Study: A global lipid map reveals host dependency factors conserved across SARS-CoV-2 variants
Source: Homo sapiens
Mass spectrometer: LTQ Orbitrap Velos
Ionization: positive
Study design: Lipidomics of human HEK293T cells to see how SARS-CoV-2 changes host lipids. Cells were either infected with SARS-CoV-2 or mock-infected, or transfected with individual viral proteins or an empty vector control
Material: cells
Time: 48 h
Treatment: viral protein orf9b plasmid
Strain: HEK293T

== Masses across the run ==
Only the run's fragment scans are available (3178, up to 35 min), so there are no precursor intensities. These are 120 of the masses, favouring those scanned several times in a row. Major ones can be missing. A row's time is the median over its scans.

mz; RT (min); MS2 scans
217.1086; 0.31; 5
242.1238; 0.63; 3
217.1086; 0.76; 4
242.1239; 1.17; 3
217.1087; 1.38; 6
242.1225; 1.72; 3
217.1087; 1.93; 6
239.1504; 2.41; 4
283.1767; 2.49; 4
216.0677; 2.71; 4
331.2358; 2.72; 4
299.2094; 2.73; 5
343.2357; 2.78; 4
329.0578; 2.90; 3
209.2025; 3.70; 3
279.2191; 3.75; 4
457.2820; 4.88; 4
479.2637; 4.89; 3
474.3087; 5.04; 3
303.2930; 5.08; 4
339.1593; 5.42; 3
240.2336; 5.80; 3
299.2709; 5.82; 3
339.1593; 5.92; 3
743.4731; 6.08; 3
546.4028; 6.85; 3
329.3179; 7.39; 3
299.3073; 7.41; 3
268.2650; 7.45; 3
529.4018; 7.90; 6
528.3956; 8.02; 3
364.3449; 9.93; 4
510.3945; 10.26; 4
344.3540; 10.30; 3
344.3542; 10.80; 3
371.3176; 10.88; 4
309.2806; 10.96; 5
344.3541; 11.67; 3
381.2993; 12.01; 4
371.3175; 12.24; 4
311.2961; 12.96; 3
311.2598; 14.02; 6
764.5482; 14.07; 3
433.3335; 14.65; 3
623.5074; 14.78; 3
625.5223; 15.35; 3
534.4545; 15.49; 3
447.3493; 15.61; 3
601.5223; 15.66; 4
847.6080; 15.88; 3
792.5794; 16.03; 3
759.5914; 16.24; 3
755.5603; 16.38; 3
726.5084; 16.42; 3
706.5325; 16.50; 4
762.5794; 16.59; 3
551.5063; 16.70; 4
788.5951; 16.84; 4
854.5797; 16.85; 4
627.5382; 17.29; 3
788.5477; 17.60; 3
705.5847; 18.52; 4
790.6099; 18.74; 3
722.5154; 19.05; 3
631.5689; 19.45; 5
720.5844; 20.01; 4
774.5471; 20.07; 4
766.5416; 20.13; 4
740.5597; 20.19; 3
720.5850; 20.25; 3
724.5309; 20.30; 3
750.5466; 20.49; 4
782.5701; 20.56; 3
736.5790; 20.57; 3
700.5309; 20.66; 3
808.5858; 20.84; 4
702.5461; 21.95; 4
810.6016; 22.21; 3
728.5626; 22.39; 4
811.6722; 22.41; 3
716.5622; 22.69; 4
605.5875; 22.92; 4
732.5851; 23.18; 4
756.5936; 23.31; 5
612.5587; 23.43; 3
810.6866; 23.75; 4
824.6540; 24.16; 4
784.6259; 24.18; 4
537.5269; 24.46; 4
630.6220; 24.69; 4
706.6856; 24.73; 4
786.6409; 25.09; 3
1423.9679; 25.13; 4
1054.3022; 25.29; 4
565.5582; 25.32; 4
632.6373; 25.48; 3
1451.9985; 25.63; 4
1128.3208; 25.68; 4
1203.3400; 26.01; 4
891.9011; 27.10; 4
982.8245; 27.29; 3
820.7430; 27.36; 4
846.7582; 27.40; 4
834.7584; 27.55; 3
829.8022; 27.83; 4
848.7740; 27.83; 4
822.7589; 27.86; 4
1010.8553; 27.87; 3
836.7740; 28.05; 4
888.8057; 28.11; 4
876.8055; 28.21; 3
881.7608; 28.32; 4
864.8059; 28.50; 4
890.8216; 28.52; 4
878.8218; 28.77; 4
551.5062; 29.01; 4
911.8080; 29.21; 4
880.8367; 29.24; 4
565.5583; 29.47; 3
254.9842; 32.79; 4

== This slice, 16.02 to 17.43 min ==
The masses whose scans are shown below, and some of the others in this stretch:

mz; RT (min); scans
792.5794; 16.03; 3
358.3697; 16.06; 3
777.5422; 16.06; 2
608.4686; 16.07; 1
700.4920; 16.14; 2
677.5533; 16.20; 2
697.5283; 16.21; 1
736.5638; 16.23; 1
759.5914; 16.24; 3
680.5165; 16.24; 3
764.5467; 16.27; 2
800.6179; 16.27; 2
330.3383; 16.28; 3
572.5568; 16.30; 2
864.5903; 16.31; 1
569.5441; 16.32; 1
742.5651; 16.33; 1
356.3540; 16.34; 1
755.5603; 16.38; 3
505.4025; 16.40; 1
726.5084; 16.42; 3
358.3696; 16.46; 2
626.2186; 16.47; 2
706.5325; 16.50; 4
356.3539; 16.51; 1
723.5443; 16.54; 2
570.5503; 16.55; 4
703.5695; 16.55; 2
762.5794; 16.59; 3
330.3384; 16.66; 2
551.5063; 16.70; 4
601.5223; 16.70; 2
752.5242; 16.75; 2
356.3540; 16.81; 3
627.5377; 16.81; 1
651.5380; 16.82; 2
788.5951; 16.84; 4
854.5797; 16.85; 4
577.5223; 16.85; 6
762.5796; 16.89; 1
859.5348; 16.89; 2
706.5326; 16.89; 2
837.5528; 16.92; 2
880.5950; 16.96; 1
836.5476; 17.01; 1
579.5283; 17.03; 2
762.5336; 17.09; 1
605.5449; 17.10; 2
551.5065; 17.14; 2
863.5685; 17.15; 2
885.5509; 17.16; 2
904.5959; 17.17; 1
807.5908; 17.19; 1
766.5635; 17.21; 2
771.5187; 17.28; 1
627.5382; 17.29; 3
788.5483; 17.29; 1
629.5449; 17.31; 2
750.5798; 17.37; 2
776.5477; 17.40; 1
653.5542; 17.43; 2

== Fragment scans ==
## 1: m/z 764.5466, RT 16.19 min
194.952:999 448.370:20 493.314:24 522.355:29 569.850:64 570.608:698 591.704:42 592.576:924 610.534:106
Ion formula probably C40H79NO10P+. A better scan would help confirm this. Much of the strong signal is not assigned to this ion.

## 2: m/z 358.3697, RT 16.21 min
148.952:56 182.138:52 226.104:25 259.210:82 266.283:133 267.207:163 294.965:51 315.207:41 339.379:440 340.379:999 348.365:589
Ion formula probably C22H48NO2+. Much of the strong signal is not assigned to this ion.

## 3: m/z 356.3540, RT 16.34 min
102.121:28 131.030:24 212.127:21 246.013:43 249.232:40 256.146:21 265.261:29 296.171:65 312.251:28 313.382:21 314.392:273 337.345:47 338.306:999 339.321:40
The ion is C22H46NO2+. A better scan would help confirm this. Much of the strong signal is not assigned to this ion.

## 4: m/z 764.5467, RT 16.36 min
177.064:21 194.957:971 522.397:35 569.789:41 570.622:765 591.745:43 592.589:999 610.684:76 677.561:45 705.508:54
Ion formula probably C40H79NO10P+. A better scan would help confirm this.

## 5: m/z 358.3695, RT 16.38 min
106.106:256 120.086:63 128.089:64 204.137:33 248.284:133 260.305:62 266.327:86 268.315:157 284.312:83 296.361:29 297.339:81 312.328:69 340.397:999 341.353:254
Ion formula probably C22H48NO2+. Much of the strong signal is not assigned to this ion.

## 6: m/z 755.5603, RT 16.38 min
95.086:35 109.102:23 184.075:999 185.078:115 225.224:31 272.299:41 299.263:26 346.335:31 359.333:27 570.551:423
Ranked ion formulas (unconfirmed): C45H75N2O7+ 0.14. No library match.

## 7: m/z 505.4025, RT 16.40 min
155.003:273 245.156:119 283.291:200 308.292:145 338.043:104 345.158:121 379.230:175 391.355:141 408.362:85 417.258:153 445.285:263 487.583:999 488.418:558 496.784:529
Ion formula probably C30H53N2O4+. A better scan would help confirm this. Much of the strong signal is not assigned to this ion.

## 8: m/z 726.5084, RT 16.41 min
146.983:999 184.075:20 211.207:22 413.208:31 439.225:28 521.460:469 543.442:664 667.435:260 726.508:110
C38H74NNaO8P+; most likely C38H74NO8P as [M+Na]+. No structure assigned. Class: Glycerophospholipids.
Annotated peaks:
- 146.983: C2H5NaO4P+
- 521.460: C33H61O4+
- 543.442: C33H60NaO4+ loss of C5H14NO4P
- 667.435: C35H65NaO8P+ loss of C3H9N
- 726.508: C38H74NNaO8P+ (precursor)

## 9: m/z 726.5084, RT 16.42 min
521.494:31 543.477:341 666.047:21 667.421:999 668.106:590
Ion formula probably C38H74NNaO8P+. A better scan would help confirm this.

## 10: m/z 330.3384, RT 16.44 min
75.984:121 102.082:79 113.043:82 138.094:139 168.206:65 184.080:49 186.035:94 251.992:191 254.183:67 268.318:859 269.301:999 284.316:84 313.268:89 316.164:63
The ion is C20H44NO2+. Much of the strong signal is not assigned to this ion.

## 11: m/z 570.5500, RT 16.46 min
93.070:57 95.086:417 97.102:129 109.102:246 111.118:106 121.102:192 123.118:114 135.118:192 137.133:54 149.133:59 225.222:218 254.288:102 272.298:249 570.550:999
Ion formula probably C35H72NO4+. A better scan would help confirm this.
Annotated peaks:
- 93.070: C7H9+
- 95.086: C7H11+
- 97.102: C7H13+
- 109.102: C8H13+
- 111.118: C8H15+
- 121.102: C9H13+
- 123.118: C9H15+
- 135.118: C10H15+
- 137.133: C10H17+
- 149.133: C11H17+
- 225.222: C15H29O+
- 570.550: C35H72NO4+ (precursor)

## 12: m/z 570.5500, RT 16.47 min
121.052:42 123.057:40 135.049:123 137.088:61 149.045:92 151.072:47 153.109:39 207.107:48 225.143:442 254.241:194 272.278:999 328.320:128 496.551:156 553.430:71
Ion formula probably C35H72NO4+. A better scan would help confirm this. Much of the strong signal is not assigned to this ion.

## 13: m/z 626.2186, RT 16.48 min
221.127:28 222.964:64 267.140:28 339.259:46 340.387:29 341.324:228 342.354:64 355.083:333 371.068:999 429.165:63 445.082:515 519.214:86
Reads as siloxane background ion. A better scan would help confirm this.

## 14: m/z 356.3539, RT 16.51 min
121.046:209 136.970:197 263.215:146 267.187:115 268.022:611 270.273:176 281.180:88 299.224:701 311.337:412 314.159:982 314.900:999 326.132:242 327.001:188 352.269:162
Ion formula probably C22H46NO2+. Much of the strong signal is not assigned to this ion.

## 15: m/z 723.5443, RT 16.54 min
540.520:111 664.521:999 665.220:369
Lipid SM 34:2;O2 (C39H77N2O6P, [M+Na]+); chains and positions are not fixed. A better scan would help confirm this.

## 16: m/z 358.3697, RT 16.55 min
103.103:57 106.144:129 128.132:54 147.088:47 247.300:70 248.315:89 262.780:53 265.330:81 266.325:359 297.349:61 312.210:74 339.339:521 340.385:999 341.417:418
Ion formula probably C22H48NO2+. Much of the strong signal is not assigned to this ion.

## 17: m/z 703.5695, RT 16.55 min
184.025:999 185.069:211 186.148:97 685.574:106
Ion formula probably C47H75O4+. A better scan would help confirm this. Much of the strong signal is not assigned to this ion.

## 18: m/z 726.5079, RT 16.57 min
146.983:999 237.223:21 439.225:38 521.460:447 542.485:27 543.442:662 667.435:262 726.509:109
C38H74NNaO8P+; most likely C38H74NO8P as [M+Na]+. No structure assigned. Class: Glycerophospholipids.
Annotated peaks:
- 146.983: C2H5NaO4P+
- 521.460: C33H61O4+
- 543.442: C33H60NaO4+ loss of C5H14NO4P
- 667.435: C35H65NaO8P+ loss of C3H9N
- 726.509: C38H74NNaO8P+ (precursor)

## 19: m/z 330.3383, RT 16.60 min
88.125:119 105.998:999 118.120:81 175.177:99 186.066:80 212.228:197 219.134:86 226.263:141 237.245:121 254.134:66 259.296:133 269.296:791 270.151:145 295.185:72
Ion formula probably C20H44NO2+. Much of the strong signal is not assigned to this ion.

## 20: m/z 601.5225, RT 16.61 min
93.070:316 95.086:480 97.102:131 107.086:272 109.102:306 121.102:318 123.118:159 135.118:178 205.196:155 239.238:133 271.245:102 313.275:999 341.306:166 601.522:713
Ion formula probably C39H69O4+.
Annotated peaks:
- 93.070: C7H9+
- 95.086: C7H11+
- 97.102: C7H13+
- 107.086: C8H11+
- 109.102: C8H13+
- 121.102: C9H13+
- 123.118: C9H15+
- 135.118: C10H15+
- 205.196: C15H25+
- 239.238: C16H31O+
- 313.275: C19H37O3+
- 341.306: C21H41O3+
- 601.522: C39H69O4+ (precursor)

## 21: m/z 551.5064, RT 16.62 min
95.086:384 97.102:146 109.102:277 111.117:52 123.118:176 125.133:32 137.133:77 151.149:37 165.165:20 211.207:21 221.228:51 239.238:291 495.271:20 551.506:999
The ion is C35H67O4+. Class: Glycerolipids.
Annotated peaks:
- 95.086: C7H11+
- 97.102: C7H13+
- 109.102: C8H13+
- 111.117: C8H15+
- 123.118: C9H15+
- 125.133: C9H17+
- 137.133: C10H17+
- 151.149: C11H19+
- 165.165: C12H21+
- 211.207: C14H27O+
- 221.228: C16H29+
- 239.238: C16H31O+
- 551.506: C35H67O4+ (precursor)

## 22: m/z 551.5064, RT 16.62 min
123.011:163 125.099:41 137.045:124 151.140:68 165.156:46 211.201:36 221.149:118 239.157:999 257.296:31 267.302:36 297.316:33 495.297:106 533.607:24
The ion is C35H67O4+. A better scan would help confirm this. Much of the strong signal is not assigned to this ion.

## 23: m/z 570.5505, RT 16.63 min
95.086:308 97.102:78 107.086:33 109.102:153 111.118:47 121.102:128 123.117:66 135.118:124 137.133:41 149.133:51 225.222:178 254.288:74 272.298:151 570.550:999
Ion formula probably C35H72NO4+. A better scan would help confirm this.
Annotated peaks:
- 95.086: C7H11+
- 97.102: C7H13+
- 107.086: C8H11+
- 109.102: C8H13+
- 111.118: C8H15+
- 121.102: C9H13+
- 123.117: C9H15+
- 135.118: C10H15+
- 137.133: C10H17+
- 149.133: C11H17+
- 225.222: C15H29O+
- 570.550: C35H72NO4+ (precursor)

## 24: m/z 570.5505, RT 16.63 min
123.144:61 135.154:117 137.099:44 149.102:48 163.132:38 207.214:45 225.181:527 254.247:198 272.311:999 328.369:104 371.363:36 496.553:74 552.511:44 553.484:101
Ion formula probably C35H72NO4+. A better scan would help confirm this. Much of the strong signal is not assigned to this ion.

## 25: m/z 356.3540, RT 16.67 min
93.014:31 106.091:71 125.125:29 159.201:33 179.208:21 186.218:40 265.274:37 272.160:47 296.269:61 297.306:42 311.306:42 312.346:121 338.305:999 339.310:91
Ion formula probably C22H46NO2+. Much of the strong signal is not assigned to this ion.

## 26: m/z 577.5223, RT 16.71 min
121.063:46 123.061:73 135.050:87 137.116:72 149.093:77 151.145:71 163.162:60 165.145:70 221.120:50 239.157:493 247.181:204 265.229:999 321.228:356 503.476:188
The ion is C37H69O4+. A better scan would help confirm this. Much of the strong signal is not assigned to this ion.

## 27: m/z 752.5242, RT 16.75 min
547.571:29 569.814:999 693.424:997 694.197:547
Ion formula probably C40H76NNaO8P+. Much of the strong signal is not assigned to this ion.

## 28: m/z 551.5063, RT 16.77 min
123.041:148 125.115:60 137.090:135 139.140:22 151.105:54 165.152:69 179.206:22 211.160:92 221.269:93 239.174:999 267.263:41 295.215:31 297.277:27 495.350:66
The ion is C35H67O4+. A better scan would help confirm this. Much of the strong signal is not assigned to this ion.

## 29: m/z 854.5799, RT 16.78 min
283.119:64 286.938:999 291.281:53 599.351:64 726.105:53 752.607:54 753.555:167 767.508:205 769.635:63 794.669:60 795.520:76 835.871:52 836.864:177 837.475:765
Ion formula probably C43H85NO13P+. A better scan would help confirm this. Much of the strong signal is not assigned to this ion.

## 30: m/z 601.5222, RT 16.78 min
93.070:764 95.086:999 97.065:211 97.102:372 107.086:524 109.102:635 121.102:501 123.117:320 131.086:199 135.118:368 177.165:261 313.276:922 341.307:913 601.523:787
Ion formula probably C39H69O4+.
Annotated peaks:
- 93.070: C7H9+
- 95.086: C7H11+
- 97.065: C6H9O+
- 97.102: C7H13+
- 107.086: C8H11+
- 109.102: C8H13+
- 121.102: C9H13+
- 123.117: C9H15+
- 131.086: C10H11+
- 135.118: C10H15+
- 177.165: C13H21+
- 313.276: C19H37O3+
- 341.307: C21H41O3+
- 601.523: C39H69O4+ (precursor)

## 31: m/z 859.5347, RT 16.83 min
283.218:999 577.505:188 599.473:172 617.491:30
C43H81NaO13P+; most likely C43H81O13P as [M+Na]+. No structure assigned. A better scan would help confirm this.

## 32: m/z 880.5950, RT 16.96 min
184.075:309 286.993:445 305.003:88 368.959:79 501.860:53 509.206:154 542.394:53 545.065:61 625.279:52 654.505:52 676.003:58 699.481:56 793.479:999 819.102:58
Ion formula probably C45H87NO13P+. A better scan would help confirm this.

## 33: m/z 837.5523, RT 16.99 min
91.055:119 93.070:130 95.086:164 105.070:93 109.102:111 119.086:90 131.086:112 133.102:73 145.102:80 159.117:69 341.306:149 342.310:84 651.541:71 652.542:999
Appears at about the same time as scan 31, and together they fit one molecule, C43H81O13P, as [M+Na]+ there and [M+H]+ here. Without that clue: The ion is C46H79NO10P+. The selected precursor is its M+1 isotope peak.

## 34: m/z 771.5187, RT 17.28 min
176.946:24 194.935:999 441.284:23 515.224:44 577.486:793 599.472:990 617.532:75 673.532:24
Ion formula probably C42H76O10P+. Another ion of the same compound would help confirm this.
Annotated peaks:
- 577.486: C36H65O5+ loss of C6H11O5P
- 599.472: C38H63O5+

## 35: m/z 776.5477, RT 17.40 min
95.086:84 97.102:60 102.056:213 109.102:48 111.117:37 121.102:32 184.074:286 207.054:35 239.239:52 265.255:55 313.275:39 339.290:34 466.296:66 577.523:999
C41H79NO10P+; most likely C41H78NO10P as [M+H]+. No structure assigned. Class: Glycerophospholipids.
Annotated peaks:
- 95.086: C7H11+
- 97.102: C7H13+
- 102.056: C4H8NO2+
- 109.102: C8H13+
- 184.074: C5H15NO4P+
- 239.239: C16H31O+
- 265.255: C18H33O+
- 466.296: C22H45NO7P+
- 577.523: C37H69O4+ loss of C4H10NO6P

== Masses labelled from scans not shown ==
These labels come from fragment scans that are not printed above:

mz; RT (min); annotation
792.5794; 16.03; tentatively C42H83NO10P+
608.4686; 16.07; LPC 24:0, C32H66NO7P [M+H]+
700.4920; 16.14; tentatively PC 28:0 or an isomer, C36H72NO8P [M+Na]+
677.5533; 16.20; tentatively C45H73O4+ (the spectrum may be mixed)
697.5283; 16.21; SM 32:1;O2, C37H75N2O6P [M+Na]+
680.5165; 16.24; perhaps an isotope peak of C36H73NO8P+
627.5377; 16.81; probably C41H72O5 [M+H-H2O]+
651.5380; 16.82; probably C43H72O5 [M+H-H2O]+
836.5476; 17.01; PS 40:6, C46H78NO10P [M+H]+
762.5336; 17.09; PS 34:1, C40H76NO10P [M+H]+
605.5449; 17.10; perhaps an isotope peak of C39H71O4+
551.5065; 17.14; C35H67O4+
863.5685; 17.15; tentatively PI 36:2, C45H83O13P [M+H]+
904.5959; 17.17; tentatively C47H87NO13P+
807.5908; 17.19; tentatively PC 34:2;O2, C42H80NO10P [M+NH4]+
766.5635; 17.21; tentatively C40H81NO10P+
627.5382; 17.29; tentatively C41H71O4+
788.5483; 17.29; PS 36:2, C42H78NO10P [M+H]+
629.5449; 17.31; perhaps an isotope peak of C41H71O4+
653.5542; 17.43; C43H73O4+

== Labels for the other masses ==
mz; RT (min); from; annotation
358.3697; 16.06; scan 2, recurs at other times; tentatively C22H48NO2+ (the spectrum may be mixed) (perhaps background, or a peak's tail)
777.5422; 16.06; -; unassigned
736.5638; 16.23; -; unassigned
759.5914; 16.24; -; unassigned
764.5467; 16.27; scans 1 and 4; tentatively C40H79NO10P+ (the spectrum may be mixed)
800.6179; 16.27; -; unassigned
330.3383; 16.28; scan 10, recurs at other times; probably C20H44NO2+ (the spectrum may be mixed) (perhaps background, or a peak's tail)
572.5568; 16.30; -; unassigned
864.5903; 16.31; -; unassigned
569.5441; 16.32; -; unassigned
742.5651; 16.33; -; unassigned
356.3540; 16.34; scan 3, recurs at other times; probably C22H46NO2+ (the spectrum may be mixed) (perhaps background, or a peak's tail)
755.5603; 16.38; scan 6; unassigned
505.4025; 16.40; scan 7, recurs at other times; tentatively C30H53N2O4+ (the spectrum may be mixed) (perhaps background, or a peak's tail)
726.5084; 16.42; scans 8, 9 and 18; probably C38H74NO8P [M+Na]+
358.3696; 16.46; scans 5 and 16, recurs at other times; tentatively C22H48NO2+ (the spectrum may be mixed) (perhaps background, or a peak's tail)
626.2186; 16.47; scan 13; probably a siloxane background ion
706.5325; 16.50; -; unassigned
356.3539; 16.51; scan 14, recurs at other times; tentatively C22H46NO2+ (the spectrum may be mixed) (perhaps background, or a peak's tail)
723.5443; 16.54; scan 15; likely SM 34:2;O2, C39H77N2O6P [M+Na]+
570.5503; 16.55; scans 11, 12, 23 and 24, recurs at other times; tentatively C35H72NO4+ (perhaps background, or a peak's tail)
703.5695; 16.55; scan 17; tentatively C47H75O4+ (the spectrum may be mixed)
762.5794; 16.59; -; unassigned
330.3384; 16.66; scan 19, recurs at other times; tentatively C20H44NO2+ (the spectrum may be mixed) (perhaps background, or a peak's tail)
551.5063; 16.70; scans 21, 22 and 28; C35H67O4+
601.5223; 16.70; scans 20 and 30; tentatively C39H69O4+
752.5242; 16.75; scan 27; tentatively C40H76NNaO8P+ (the spectrum may be mixed)
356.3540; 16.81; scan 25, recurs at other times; tentatively C22H46NO2+ (the spectrum may be mixed) (perhaps background, or a peak's tail)
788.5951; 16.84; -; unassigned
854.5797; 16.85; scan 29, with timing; probably [M+NH4]+ of the molecule that gives 859.5348 (C43H81O13P)
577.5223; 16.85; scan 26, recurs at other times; probably C37H69O4+ (the spectrum may be mixed) (perhaps background, or a peak's tail)
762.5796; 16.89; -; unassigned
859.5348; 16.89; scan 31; probably C43H81O13P [M+Na]+
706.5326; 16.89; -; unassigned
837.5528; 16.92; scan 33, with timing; probably [M+H]+ of the molecule that gives 859.5348 (C43H81O13P)
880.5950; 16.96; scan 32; tentatively C45H87NO13P+
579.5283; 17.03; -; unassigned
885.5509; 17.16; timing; probably [M+Na]+ of the molecule that gives 863.5685 (tentatively PI 36:2)
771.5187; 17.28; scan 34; tentatively C42H76O10P+
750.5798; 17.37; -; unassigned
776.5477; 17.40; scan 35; probably C41H78NO10P [M+H]+

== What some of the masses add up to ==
- At 16.89 min, 3 masses probably come from one molecule, C43H81O13P: 859.5348 [M+Na]+, 837.5528 [M+H]+ and 854.5797 [M+NH4]+.
- At 17.15 min, 2 masses probably come from one molecule, tentatively PI 36:2 (C45H83O13P): 863.5685 [M+H]+ and 885.5509 [M+Na]+.